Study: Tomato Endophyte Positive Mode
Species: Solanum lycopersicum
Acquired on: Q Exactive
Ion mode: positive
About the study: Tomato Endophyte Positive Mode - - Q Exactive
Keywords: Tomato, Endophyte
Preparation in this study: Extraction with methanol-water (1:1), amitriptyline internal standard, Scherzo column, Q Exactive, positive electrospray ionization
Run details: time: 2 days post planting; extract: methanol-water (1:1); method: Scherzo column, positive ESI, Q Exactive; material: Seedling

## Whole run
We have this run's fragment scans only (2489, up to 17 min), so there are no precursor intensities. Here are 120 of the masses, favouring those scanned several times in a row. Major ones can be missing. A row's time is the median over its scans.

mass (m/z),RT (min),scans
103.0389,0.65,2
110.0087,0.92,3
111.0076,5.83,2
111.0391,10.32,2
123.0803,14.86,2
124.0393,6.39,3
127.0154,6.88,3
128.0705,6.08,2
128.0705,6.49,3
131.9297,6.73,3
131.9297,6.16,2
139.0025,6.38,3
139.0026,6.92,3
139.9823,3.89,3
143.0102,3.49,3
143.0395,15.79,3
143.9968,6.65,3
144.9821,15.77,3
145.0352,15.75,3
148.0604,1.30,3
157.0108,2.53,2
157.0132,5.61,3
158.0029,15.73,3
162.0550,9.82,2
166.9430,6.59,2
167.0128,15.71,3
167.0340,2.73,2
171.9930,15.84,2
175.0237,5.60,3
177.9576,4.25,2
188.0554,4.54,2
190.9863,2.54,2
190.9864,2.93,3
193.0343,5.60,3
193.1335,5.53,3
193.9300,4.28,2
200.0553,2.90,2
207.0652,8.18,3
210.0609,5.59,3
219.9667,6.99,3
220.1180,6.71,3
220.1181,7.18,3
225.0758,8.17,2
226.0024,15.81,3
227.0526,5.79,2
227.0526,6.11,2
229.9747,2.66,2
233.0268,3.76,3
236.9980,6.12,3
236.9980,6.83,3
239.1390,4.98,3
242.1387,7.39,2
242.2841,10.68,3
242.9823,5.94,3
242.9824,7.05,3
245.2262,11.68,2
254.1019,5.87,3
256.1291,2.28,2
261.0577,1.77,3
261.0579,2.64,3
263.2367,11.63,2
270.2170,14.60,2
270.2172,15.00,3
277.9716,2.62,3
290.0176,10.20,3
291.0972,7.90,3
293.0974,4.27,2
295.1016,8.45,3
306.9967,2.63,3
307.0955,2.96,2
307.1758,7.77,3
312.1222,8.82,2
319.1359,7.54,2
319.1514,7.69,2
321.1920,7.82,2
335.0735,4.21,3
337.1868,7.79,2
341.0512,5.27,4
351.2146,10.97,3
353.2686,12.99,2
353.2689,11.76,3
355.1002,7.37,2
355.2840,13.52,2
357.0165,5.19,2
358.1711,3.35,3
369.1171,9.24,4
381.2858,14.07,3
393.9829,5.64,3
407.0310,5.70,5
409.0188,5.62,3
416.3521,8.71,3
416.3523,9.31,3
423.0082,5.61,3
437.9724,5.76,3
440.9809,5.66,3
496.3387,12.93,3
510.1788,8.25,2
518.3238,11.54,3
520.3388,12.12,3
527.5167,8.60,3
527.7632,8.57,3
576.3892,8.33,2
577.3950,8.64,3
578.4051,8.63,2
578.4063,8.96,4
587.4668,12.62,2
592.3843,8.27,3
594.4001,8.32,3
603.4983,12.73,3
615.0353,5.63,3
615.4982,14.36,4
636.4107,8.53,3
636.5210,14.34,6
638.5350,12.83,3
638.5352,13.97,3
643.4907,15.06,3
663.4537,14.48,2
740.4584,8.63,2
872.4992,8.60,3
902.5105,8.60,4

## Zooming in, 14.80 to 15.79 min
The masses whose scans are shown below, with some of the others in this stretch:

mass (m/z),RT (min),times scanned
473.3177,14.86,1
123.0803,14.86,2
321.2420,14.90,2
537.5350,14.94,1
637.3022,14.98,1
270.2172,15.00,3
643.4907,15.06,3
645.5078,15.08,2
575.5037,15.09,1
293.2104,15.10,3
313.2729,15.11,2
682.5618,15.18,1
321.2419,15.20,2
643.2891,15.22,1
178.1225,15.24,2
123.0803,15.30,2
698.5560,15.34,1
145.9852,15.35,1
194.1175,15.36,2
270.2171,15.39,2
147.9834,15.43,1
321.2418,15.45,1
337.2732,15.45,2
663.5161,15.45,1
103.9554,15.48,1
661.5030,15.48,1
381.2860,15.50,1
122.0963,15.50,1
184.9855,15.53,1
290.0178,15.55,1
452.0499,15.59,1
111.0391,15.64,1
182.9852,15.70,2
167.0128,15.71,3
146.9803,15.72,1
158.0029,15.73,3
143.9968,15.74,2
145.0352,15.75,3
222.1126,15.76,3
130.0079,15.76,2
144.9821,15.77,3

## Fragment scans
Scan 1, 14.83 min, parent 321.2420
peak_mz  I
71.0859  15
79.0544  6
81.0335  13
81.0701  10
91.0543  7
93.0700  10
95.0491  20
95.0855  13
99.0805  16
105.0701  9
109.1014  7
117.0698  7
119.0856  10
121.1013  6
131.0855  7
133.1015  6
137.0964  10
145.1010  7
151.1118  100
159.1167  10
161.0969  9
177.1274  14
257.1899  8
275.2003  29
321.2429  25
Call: C20H33O3+; most likely C20H32O3 as [M+H]+. No structure assigned.
Peak assignments: 321.2429 C20H33O3+ precursor; 275.2003 C18H27O2+ loss of C2H6O; 257.1899 C18H25O+; 177.1274 C12H17O+; 161.0969 C11H13O+; 159.1167 C12H15+; 151.1118 C10H15O+; 145.1010 C11H13+; 137.0964 C9H13O+; 133.1015 C10H13+; 131.0855 C10H11+; 121.1013 C9H13+; 119.0856 C9H11+; 117.0698 C9H9+; 109.1014 C8H13+; 105.0701 C8H9+; 99.0805 C6H11O+; 95.0855 C7H11+; 95.0491 C6H7O+; 93.0700 C7H9+; 91.0543 C7H7+; 81.0701 C6H9+; 81.0335 C5H5O+; 79.0544 C6H7+; 71.0859 C5H11+

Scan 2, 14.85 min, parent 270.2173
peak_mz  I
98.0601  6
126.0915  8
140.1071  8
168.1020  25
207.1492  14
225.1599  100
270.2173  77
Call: C14H28N3O2+; most likely C14H27N3O2 as [M+H]+. No structure assigned.
Peak assignments: 270.2173 C14H28N3O2+ precursor; 225.1599 C12H21N2O2+ loss of C2H7N; 207.1492 C12H19N2O+; 168.1020 C9H14NO2+; 140.1071 C8H14NO+; 126.0915 C7H12NO+; 98.0601 C5H8NO+

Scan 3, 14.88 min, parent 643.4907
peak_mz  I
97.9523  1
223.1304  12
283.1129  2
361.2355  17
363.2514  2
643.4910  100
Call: Best ion formula, uncertain: C38H68NaO6+.
Peak assignments: 643.4910 C38H68NaO6+ precursor; 361.2355 C20H34NaO4+; 223.1304 C11H20NaO3+

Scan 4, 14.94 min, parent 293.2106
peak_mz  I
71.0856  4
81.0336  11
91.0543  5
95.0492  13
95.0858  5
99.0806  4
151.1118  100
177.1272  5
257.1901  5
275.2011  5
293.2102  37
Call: Ion formula C18H29O3+; adduct and structure open.
Peak assignments: 293.2102 C18H29O3+ precursor; 275.2011 C18H27O2+ loss of H2O; 257.1901 C18H25O+ loss of 2 H2O; 177.1272 C12H17O+; 151.1118 C10H15O+; 99.0806 C6H11O+; 95.0858 C7H11+; 95.0492 C6H7O+; 91.0543 C7H7+; 81.0336 C5H5O+; 71.0856 C5H11+

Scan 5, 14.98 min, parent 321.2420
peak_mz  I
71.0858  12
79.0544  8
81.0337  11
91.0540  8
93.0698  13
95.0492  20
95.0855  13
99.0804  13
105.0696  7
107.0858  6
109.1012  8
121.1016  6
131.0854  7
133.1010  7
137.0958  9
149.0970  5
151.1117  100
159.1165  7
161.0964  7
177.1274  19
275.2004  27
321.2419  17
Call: C20H33O3+; most likely C20H32O3 as [M+H]+. No structure assigned.
Peak assignments: 321.2419 C20H33O3+ precursor; 275.2004 C18H27O2+ loss of C2H6O; 177.1274 C12H17O+; 161.0964 C11H13O+; 159.1165 C12H15+; 151.1117 C10H15O+; 149.0970 C10H13O+; 137.0958 C9H13O+; 133.1010 C10H13+; 131.0854 C10H11+; 121.1016 C9H13+; 109.1012 C8H13+; 107.0858 C8H11+; 105.0696 C8H9+; 99.0804 C6H11O+; 95.0855 C7H11+; 95.0492 C6H7O+; 93.0698 C7H9+; 91.0540 C7H7+; 81.0337 C5H5O+; 79.0544 C6H7+; 71.0858 C5H11+

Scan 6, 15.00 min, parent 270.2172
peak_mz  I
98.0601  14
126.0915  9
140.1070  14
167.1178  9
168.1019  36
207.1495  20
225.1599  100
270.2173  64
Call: C14H28N3O2+; most likely C14H27N3O2 as [M+H]+. No structure assigned.
Peak assignments: 270.2173 C14H28N3O2+ precursor; 225.1599 C12H21N2O2+ loss of C2H7N; 207.1495 C12H19N2O+; 168.1019 C9H14NO2+; 167.1178 C9H15N2O+; 140.1070 C8H14NO+; 126.0915 C7H12NO+; 98.0601 C5H8NO+

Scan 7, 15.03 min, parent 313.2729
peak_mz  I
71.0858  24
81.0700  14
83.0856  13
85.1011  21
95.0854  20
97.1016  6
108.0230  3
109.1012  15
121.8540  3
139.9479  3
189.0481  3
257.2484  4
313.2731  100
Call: Ion formula C19H37O3+; adduct and structure open.
Peak assignments: 313.2731 C19H37O3+ precursor; 257.2484 C16H33O2+ loss of C3H4O; 109.1012 C8H13+; 97.1016 C7H13+; 95.0854 C7H11+; 85.1011 C6H13+; 83.0856 C6H11+; 81.0700 C6H9+; 71.0858 C5H11+

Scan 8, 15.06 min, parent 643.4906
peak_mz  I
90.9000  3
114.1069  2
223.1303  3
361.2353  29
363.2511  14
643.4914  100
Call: Ion formula C38H68NaO6+; adduct and structure open.
Peak assignments: 643.4914 C38H68NaO6+ precursor; 363.2511 C20H36NaO4+; 361.2353 C20H34NaO4+; 223.1303 C11H20NaO3+

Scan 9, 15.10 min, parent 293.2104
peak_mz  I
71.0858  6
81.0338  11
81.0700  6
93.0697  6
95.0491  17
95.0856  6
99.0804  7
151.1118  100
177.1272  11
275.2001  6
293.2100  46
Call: Ion formula C18H29O3+; adduct and structure open.
Peak assignments: 293.2100 C18H29O3+ precursor; 275.2001 C18H27O2+ loss of H2O; 177.1272 C12H17O+; 151.1118 C10H15O+; 99.0804 C6H11O+; 95.0856 C7H11+; 95.0491 C6H7O+; 93.0697 C7H9+; 81.0700 C6H9+; 81.0338 C5H5O+; 71.0858 C5H11+

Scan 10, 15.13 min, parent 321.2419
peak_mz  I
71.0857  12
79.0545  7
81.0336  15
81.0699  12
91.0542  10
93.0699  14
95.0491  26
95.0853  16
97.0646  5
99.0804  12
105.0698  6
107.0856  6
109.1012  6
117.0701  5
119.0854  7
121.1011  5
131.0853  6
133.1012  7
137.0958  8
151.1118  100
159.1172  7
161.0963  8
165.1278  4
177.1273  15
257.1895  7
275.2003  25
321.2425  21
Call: Level 3: related to FA 18:4 ethyl ester, with +O (+15.9949 Da). Formula C20H32O3, [M+H]+. The scaffold is a hypothesis.
Peak assignments: 321.2425 C20H33O3+ precursor; 275.2003 C18H27O2+ loss of C2H6O; 257.1895 C18H25O+; 177.1273 C12H17O+; 165.1278 C11H17O+; 161.0963 C11H13O+; 159.1172 C12H15+; 151.1118 C10H15O+; 137.0958 C9H13O+; 133.1012 C10H13+; 131.0853 C10H11+; 121.1011 C9H13+; 119.0854 C9H11+; 117.0701 C9H9+; 109.1012 C8H13+; 107.0856 C8H11+; 105.0698 C8H9+; 99.0804 C6H11O+; 97.0646 C6H9O+; 95.0853 C7H11+; 95.0491 C6H7O+; 93.0699 C7H9+; 91.0542 C7H7+; 81.0699 C6H9+; 79.0545 C6H7+

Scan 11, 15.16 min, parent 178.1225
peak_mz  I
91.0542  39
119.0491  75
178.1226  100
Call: Ion formula C11H16NO+; adduct and structure open.
Chance of each structure for C11H16NO [M]+: trimethyl(phenacyl)azanium, C[N+](C)(C)CC(=O)c1ccccc1: 28%; (2-formylphenyl)methyl-trimethylazanium, C[N+](C)(C)Cc1ccccc1C=O: 18%; [(E)-2-(4-hydroxyphenyl)ethenyl]-trimethylazanium, C[N+](C)(C)C=Cc1ccc(O)cc1: 13%; trimethyl-(4-methylbenzoyl)azanium, Cc1ccc(C(=O)[N+](C)(C)C)cc1: 5%; none of these: 36%
Peak assignments: 178.1226 C11H16NO+ precursor; 119.0491 C8H7O+ loss of C3H9N; 91.0542 C7H7+ loss of C4H9NO

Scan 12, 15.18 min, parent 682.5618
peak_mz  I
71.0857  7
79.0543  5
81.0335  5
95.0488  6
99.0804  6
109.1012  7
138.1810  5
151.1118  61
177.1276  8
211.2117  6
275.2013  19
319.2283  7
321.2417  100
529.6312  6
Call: Formula candidates: C40H76NO7+ 0.87. Top candidate: [M+H]+ of C40H75NO7. Assuming C40H76NO7+: assigned product ions: 321.2417 C20H33O3+, 319.2283 C20H31O3+, 275.2013 C18H27O2+, 177.1276 C12H17O+, 151.1118 C10H15O+, 109.1012 C8H13+, 99.0804 C6H11O+, 95.0488 C6H7O+, 81.0335 C5H5O+, 79.0543 C6H7+, 71.0857 C5H11+. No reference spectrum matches.

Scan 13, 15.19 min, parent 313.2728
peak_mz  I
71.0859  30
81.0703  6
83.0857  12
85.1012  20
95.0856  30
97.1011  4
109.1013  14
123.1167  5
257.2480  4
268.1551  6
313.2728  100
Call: Ion formula C19H37O3+; adduct and structure open. Class: Glycerolipids.
Peak assignments: 313.2728 C19H37O3+ precursor; 257.2480 C16H33O2+ loss of C3H4O; 123.1167 C9H15+; 109.1013 C8H13+; 97.1011 C7H13+; 95.0856 C7H11+; 85.1012 C6H13+; 83.0857 C6H11+; 81.0703 C6H9+; 71.0859 C5H11+

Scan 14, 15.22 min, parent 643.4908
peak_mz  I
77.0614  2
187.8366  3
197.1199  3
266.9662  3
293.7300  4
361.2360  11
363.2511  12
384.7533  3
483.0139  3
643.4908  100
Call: Best ion formula, uncertain: C38H68NaO6+.
Peak assignments: 643.4908 C38H68NaO6+ precursor; 363.2511 C20H36NaO4+

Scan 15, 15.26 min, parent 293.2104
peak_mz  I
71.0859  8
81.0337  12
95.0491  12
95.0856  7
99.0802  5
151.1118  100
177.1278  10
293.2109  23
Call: Ion formula C18H29O3+; adduct and structure open.
Peak assignments: 293.2109 C18H29O3+ precursor; 177.1278 C12H17O+; 151.1118 C10H15O+; 99.0802 C6H11O+; 95.0856 C7H11+; 95.0491 C6H7O+; 81.0337 C5H5O+; 71.0859 C5H11+

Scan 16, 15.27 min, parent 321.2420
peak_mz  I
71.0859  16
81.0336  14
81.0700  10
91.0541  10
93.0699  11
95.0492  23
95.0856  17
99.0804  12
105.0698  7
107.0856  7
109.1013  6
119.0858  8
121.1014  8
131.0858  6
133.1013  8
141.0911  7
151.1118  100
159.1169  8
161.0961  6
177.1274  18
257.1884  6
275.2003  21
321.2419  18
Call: C20H33O3+; most likely C20H32O3 as [M+H]+. No structure assigned.
Peak assignments: 321.2419 C20H33O3+ precursor; 275.2003 C18H27O2+ loss of C2H6O; 177.1274 C12H17O+; 161.0961 C11H13O+; 159.1169 C12H15+; 151.1118 C10H15O+; 141.0911 C8H13O2+; 133.1013 C10H13+; 131.0858 C10H11+; 121.1014 C9H13+; 119.0858 C9H11+; 109.1013 C8H13+; 107.0856 C8H11+; 105.0698 C8H9+; 99.0804 C6H11O+; 95.0856 C7H11+; 95.0492 C6H7O+; 93.0699 C7H9+; 91.0541 C7H7+; 81.0700 C6H9+; 81.0336 C5H5O+; 71.0859 C5H11+

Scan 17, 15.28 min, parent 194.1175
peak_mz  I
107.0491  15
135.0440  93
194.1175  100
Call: Ion formula C11H16NO2+; adduct and structure open.
Peak assignments: 194.1175 C11H16NO2+ precursor; 135.0440 C8H7O2+ loss of C3H9N; 107.0491 C7H7O+ loss of C4H9NO

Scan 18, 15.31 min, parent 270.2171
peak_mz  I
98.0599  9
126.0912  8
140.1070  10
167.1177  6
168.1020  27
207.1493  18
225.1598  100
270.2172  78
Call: C14H28N3O2+; most likely C14H27N3O2 as [M+H]+. No structure assigned.
Peak assignments: 270.2172 C14H28N3O2+ precursor; 225.1598 C12H21N2O2+ loss of C2H7N; 207.1493 C12H19N2O+; 168.1020 C9H14NO2+; 167.1177 C9H15N2O+; 140.1070 C8H14NO+; 126.0912 C7H12NO+; 98.0599 C5H8NO+

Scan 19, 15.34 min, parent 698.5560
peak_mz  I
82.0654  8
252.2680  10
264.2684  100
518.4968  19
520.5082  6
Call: The fragments point to hexosylceramide: HexCer 18:1;O2/16:1, C40H75NO8, [M+H]+.
Peak assignments: 520.5082 C34H66NO2+; 264.2684 C18H34N+; 252.2680 C17H34N+; 82.0654 C5H8N+

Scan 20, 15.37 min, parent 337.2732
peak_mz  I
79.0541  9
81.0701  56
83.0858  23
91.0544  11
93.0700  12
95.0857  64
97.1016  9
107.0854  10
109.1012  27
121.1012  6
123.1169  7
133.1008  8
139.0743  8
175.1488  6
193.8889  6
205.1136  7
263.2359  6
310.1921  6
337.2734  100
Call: Ion formula C21H37O3+; adduct and structure open.
Peak assignments: 337.2734 C21H37O3+ precursor; 263.2359 C18H31O+ loss of C3H6O2; 175.1488 C13H19+; 133.1008 C10H13+; 123.1169 C9H15+; 121.1012 C9H13+; 109.1012 C8H13+; 107.0854 C8H11+; 97.1016 C7H13+; 95.0857 C7H11+; 93.0700 C7H9+; 91.0544 C7H7+; 83.0858 C6H11+; 81.0701 C6H9+; 79.0541 C6H7+

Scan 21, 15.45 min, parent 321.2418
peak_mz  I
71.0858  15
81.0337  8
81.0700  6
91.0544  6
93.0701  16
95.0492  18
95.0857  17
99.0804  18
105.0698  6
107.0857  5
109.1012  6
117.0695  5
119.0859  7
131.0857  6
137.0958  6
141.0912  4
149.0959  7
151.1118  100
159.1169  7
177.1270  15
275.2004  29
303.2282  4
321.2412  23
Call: Ion formula C20H33O3+; adduct and structure open.
Peak assignments: 321.2412 C20H33O3+ precursor; 275.2004 C18H27O2+ loss of C2H6O; 177.1270 C12H17O+; 159.1169 C12H15+; 151.1118 C10H15O+; 149.0959 C10H13O+; 141.0912 C8H13O2+; 137.0958 C9H13O+; 131.0857 C10H11+; 119.0859 C9H11+; 117.0695 C9H9+; 109.1012 C8H13+; 107.0857 C8H11+; 105.0698 C8H9+; 99.0804 C6H11O+; 95.0857 C7H11+; 95.0492 C6H7O+; 93.0701 C7H9+; 91.0544 C7H7+; 81.0700 C6H9+; 81.0337 C5H5O+; 71.0858 C5H11+

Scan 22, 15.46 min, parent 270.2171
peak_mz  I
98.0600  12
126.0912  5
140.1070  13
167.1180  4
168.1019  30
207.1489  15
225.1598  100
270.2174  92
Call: C14H28N3O2+; most likely C14H27N3O2 as [M+H]+. No structure assigned.
Peak assignments: 270.2174 C14H28N3O2+ precursor; 225.1598 C12H21N2O2+ loss of C2H7N; 207.1489 C12H19N2O+; 168.1019 C9H14NO2+; 167.1180 C9H15N2O+; 140.1070 C8H14NO+; 126.0912 C7H12NO+; 98.0600 C5H8NO+

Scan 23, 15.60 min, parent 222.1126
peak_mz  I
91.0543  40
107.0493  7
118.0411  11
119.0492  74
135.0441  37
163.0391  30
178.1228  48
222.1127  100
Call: Ion formula C12H16NO3+; adduct and structure open.
Peak assignments: 222.1127 C12H16NO3+ precursor; 178.1228 C11H16NO+ loss of CO2; 163.0391 C9H7O3+ loss of C3H9N; 135.0441 C8H7O2+ loss of C4H9NO; 119.0492 C8H7O+; 118.0411 C8H6O+•; 107.0493 C7H7O+; 91.0543 C7H7+

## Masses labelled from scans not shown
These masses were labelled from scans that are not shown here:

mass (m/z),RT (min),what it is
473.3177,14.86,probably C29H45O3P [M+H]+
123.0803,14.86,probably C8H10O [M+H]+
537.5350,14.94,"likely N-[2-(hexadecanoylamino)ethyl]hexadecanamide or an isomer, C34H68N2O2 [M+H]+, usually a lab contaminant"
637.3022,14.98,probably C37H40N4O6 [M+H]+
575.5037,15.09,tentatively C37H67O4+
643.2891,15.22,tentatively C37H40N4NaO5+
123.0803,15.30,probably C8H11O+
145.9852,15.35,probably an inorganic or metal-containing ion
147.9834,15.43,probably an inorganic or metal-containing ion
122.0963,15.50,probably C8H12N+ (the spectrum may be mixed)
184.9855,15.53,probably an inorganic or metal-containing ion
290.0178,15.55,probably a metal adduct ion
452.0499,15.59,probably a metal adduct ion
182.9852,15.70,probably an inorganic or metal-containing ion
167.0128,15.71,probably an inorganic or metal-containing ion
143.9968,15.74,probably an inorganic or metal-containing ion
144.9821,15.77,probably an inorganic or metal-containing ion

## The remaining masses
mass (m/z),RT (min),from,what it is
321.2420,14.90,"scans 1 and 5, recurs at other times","probably C20H32O3 [M+H]+ (perhaps background, or a peak's tail)"
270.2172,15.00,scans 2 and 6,probably C14H27N3O2 [M+H]+
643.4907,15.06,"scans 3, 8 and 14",tentatively C38H68NaO6+
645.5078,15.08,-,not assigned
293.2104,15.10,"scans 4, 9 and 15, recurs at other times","C18H29O3+ (perhaps background, or a peak's tail)"
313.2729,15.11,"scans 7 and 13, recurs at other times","C19H37O3+ (perhaps background, or a peak's tail)"
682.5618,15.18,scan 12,not assigned
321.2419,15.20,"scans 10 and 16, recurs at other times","probably C20H32O3 [M+H]+ (perhaps background, or a peak's tail)"
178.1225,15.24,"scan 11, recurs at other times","C11H16NO+ (perhaps background, or a peak's tail)"
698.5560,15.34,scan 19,"HexCer 18:1;O2/16:1, C40H75NO8 [M+H]+"
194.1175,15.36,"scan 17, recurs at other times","C11H16NO2+ (perhaps background, or a peak's tail)"
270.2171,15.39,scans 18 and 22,probably C14H27N3O2 [M+H]+
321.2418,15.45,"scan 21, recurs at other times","C20H33O3+ (perhaps background, or a peak's tail)"
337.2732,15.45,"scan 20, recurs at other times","C21H37O3+ (perhaps background, or a peak's tail)"
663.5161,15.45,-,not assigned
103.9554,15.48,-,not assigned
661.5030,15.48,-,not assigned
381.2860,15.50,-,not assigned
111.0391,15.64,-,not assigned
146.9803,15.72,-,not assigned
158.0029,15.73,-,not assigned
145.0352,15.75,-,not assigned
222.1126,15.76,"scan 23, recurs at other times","C12H16NO3+ (perhaps background, or a peak's tail)"
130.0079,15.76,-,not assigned